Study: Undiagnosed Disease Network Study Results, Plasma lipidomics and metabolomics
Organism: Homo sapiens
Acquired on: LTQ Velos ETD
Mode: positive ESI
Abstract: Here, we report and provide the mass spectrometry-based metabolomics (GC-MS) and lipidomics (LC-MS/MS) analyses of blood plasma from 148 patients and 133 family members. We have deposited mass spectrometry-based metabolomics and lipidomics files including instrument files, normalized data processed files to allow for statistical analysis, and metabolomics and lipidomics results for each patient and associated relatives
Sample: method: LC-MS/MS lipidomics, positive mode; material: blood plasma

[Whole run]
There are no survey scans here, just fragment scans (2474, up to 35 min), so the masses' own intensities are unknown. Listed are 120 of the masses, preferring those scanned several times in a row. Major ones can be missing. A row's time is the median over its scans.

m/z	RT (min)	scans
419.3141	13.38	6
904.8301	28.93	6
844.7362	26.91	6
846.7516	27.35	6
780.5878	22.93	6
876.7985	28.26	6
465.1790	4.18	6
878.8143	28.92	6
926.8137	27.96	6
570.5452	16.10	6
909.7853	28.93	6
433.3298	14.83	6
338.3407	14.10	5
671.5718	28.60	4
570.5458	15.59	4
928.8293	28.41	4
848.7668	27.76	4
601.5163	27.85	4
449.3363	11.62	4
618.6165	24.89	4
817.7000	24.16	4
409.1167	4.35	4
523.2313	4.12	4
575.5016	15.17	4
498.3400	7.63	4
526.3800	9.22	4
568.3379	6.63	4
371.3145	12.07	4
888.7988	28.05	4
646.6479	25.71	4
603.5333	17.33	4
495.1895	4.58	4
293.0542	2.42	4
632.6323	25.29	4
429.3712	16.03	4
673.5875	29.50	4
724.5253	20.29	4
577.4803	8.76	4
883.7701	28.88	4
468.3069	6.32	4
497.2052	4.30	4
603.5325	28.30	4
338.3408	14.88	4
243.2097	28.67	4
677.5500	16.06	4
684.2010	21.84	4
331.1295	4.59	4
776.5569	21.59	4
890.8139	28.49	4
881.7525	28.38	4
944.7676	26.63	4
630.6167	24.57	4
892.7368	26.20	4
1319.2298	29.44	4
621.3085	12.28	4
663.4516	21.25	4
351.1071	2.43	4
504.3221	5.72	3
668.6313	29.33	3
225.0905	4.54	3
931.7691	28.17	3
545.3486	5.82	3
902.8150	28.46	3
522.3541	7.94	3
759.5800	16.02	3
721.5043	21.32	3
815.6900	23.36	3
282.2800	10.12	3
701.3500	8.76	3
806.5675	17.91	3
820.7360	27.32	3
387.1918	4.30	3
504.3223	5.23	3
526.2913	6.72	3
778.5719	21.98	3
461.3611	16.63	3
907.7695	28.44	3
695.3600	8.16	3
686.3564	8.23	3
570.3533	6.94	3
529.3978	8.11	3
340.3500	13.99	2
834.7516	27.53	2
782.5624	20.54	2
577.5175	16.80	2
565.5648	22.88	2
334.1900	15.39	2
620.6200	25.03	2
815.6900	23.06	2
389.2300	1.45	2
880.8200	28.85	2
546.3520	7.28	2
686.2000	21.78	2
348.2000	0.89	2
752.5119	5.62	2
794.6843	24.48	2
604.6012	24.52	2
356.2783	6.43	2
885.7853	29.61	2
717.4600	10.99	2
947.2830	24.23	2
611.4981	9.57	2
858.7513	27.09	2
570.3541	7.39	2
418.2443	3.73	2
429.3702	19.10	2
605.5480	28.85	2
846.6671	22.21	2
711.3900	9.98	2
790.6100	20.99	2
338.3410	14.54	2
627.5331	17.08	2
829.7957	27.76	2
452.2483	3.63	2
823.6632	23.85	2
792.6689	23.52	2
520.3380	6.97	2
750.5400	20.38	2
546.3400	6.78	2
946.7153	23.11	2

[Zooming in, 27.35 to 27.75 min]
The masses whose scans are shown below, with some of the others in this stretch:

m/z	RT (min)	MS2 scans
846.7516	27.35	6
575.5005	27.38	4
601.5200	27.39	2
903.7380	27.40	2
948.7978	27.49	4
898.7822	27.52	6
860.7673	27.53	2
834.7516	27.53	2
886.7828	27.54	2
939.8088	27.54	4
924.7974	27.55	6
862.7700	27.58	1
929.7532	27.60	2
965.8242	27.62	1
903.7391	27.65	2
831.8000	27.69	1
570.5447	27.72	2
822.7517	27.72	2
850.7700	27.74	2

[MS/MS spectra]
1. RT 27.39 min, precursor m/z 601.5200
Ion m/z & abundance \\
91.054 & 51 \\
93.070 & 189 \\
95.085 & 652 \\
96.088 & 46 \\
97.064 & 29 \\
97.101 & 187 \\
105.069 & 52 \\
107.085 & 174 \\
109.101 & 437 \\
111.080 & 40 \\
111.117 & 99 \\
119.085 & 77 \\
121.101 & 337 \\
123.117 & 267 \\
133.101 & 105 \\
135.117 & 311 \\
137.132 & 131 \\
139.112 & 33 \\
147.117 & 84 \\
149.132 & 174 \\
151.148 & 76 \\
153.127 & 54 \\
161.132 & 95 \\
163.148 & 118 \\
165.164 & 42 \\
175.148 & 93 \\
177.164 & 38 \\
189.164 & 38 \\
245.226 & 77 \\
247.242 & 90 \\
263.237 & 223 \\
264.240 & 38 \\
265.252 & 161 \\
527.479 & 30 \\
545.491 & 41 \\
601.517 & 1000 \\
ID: Ion C39H69O4+, likely [M+H-H2O]+ of C39H70O5; structure open.
Peak formulas, by exact mass: 601.517: C39H69O4+ (precursor); 545.491: C36H65O3+ (loss of C3H4O); 527.479: C36H63O2+ (loss of C3H6O2); 265.252: C18H33O+; 263.237: C18H31O+; 247.242: C18H31+; 245.226: C18H29+; 189.164: C14H21+; 177.164: C13H21+; 175.148: C13H19+; 165.164: C12H21+; 163.148: C12H19+; 161.132: C12H17+; 153.127: C10H17O+; 151.148: C11H19+; 149.132: C11H17+; 147.117: C11H15+; 139.112: C9H15O+; 137.132: C10H17+; 135.117: C10H15+; 133.101: C10H13+; 123.117: C9H15+; 121.101: C9H13+; 119.085: C9H11+; 111.117: C8H15+; 111.080: C7H11O+; 109.101: C8H13+; 107.085: C8H11+; 105.069: C8H9+; 97.101: C7H13+; 97.064: C6H9O+; 95.085: C7H11+; 93.070: C7H9+; 91.054: C7H7+

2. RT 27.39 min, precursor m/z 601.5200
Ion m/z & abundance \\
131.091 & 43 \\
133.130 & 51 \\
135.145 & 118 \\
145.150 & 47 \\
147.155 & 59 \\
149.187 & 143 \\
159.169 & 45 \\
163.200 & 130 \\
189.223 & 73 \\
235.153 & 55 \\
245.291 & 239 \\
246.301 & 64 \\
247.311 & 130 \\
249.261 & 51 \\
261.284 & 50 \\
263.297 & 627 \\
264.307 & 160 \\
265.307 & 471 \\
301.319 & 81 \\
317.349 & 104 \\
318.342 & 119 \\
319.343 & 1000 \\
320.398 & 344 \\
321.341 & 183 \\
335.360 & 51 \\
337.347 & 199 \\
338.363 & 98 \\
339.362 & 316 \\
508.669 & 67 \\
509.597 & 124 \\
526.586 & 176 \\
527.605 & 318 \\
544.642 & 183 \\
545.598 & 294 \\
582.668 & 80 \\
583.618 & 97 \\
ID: Best ion formula, uncertain: C39H69O4+. This scan alone may not settle the call.

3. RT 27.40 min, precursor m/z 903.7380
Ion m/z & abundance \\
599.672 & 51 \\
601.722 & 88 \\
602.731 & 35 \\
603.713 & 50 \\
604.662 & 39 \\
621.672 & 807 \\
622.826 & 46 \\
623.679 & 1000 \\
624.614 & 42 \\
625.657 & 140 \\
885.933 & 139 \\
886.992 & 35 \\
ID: Composition C57H100NaO6+; not identified further. This scan alone may not settle the call.

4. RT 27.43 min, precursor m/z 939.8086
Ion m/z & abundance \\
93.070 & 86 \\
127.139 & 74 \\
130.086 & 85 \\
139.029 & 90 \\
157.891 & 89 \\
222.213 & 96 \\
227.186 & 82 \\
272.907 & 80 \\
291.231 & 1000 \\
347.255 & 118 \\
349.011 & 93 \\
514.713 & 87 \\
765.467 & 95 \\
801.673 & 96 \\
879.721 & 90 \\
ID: Best ion formula, uncertain: C59H107N2O6+. This ion alone may not settle the call.
Peak formulas, by exact mass: 801.673: C49H89N2O6+; 291.231: C19H31O2+; 130.086: C6H12NO2+; 93.070: C7H9+

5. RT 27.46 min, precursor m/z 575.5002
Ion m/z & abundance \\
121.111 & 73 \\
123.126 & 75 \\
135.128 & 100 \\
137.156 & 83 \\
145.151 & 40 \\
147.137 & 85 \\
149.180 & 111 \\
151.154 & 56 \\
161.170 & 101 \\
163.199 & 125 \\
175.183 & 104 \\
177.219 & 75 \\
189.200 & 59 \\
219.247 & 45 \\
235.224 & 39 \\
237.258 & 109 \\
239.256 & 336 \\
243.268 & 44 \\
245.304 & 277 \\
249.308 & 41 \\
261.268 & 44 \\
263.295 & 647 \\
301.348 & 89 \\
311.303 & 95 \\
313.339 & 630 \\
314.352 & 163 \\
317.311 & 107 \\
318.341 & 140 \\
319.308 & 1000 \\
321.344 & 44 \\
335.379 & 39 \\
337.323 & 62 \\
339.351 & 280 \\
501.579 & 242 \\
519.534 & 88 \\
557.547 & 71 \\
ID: Composition C37H67O4+; not identified further. This scan alone may not settle the call.

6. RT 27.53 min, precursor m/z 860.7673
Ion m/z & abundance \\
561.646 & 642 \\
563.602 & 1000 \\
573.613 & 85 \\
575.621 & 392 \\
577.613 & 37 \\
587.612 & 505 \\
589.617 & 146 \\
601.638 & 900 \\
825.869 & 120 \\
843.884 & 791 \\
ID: Best ion formula, uncertain: C54H102NO6+. This scan alone may not settle the call.

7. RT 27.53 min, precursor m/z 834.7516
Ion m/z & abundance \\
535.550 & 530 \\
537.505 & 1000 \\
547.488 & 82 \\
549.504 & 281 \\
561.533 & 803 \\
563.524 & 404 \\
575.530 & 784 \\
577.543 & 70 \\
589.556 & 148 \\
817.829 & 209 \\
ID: Composition C52H100NO6+; not identified further. This scan alone may not settle the call.

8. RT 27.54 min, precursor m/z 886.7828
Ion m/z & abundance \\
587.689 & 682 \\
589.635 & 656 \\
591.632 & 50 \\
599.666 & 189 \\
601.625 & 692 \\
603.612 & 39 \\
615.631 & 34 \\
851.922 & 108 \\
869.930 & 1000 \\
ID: Best ion formula, uncertain: C56H104NO6+.

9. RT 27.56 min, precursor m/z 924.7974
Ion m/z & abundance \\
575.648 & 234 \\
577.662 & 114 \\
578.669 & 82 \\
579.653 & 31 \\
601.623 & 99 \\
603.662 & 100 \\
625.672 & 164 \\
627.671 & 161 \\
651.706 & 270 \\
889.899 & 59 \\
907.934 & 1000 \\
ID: Best ion formula, uncertain: C59H106NO6+. Much of the strong signal is not assigned to this ion.

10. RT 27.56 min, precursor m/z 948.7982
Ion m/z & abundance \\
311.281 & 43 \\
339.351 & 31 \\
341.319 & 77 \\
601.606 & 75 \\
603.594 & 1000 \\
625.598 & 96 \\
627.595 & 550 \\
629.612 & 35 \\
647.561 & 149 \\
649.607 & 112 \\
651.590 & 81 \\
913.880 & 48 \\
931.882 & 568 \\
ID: Best ion formula, uncertain: C61H106NO6+.
Peak formulas, by exact mass: 651.590: C41H79O5+; 647.561: C41H75O5+; 627.595: C42H77NO2+•; 341.319: C25H41+

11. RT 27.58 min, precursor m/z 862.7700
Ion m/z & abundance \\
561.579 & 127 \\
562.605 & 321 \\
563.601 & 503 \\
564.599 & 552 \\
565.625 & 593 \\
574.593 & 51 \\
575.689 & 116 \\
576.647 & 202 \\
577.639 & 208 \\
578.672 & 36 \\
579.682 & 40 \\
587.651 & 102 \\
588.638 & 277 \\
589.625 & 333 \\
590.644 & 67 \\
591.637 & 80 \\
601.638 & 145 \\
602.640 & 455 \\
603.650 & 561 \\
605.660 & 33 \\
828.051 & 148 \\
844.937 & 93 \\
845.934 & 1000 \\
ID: Best ion formula, uncertain: C54H102NO6+. What was isolated is the M+2 isotope of that ion.

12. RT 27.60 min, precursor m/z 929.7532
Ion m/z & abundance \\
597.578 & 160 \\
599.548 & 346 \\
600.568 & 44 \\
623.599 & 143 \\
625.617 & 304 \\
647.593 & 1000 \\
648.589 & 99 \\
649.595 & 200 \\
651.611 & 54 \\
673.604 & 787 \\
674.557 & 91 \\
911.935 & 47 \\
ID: Composition C59H102NaO6+; not identified further. This scan alone may not settle the call.

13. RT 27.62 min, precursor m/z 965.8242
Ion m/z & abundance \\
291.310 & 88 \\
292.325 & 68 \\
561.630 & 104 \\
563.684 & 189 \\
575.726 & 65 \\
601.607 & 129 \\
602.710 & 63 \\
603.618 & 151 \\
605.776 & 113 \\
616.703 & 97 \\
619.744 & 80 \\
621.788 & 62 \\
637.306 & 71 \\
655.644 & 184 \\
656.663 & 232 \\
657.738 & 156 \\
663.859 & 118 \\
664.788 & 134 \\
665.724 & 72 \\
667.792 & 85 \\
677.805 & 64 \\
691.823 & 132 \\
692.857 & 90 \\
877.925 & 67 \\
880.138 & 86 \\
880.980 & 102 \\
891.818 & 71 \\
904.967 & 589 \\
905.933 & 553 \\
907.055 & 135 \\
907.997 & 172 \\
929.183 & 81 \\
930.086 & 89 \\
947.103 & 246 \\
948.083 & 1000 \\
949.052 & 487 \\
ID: Best ion formula, uncertain: C61H109N2O6+. This ion alone may not settle the call.

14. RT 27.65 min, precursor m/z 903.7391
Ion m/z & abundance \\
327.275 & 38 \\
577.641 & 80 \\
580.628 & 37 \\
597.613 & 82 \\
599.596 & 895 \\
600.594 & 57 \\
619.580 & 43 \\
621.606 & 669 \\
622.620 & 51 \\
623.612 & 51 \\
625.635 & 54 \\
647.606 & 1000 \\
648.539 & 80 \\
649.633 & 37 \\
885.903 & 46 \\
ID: Composition C57H100NaO6+; not identified further. This scan alone may not settle the call.

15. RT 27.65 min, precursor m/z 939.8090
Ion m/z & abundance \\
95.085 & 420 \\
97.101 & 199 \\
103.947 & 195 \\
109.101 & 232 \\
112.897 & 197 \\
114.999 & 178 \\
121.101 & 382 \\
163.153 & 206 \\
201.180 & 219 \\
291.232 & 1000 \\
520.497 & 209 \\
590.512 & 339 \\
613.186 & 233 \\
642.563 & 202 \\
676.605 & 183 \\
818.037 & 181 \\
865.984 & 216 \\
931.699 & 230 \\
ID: Best ion formula, uncertain: C59H107N2O6+. This ion alone may not settle the call.
Peak formulas, by exact mass: 642.563: C38H76NO6+; 590.512: C37H68NO4+; 291.232: C19H31O2+; 121.101: C9H13+; 109.101: C8H13+; 97.101: C7H13+; 95.085: C7H11+

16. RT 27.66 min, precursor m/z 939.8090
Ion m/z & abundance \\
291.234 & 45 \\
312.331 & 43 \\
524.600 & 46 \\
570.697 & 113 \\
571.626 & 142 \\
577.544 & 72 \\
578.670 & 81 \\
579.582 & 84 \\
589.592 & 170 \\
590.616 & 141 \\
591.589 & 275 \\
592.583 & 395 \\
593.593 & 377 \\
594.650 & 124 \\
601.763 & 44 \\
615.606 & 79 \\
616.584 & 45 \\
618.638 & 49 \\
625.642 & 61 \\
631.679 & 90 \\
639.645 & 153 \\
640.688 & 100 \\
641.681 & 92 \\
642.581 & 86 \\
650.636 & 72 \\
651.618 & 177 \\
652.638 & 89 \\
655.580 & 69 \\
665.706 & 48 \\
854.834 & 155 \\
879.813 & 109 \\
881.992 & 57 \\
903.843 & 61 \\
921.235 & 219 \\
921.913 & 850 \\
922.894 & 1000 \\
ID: Best ion formula, uncertain: C59H107N2O6+. This ion alone may not settle the call.

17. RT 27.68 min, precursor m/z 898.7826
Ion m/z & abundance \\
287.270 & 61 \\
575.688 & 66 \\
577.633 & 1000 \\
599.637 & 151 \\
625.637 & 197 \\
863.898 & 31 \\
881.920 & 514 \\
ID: Best ion formula, uncertain: C57H104NO6+. This scan alone may not settle the call.

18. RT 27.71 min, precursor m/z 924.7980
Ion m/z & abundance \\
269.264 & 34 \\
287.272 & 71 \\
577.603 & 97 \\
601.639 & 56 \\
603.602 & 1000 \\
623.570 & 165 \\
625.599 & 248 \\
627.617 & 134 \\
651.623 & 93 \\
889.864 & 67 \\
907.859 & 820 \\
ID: Composition C59H106NO6+; not identified further. This scan alone may not settle the call.

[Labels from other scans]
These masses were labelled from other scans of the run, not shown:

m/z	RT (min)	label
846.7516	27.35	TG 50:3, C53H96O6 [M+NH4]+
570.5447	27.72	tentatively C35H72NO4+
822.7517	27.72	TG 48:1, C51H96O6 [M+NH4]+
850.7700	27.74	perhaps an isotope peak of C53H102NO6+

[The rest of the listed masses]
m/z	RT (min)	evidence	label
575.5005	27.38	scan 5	probably C37H67O4+
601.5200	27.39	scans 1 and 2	probably C39H70O5 [M+H-H2O]+
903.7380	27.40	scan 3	probably C57H100NaO6+
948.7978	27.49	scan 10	tentatively C61H106NO6+
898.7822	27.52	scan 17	tentatively C57H104NO6+
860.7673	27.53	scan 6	tentatively C54H102NO6+
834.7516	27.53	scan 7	probably C52H100NO6+
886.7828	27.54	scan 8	tentatively C56H104NO6+
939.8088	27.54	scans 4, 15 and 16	tentatively C59H107N2O6+
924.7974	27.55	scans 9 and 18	tentatively C59H106NO6+ (the spectrum may be mixed)
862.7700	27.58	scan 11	perhaps an isotope peak of C54H102NO6+
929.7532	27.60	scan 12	probably C59H102NaO6+
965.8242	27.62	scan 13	tentatively C61H109N2O6+
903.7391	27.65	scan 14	probably C57H100NaO6+
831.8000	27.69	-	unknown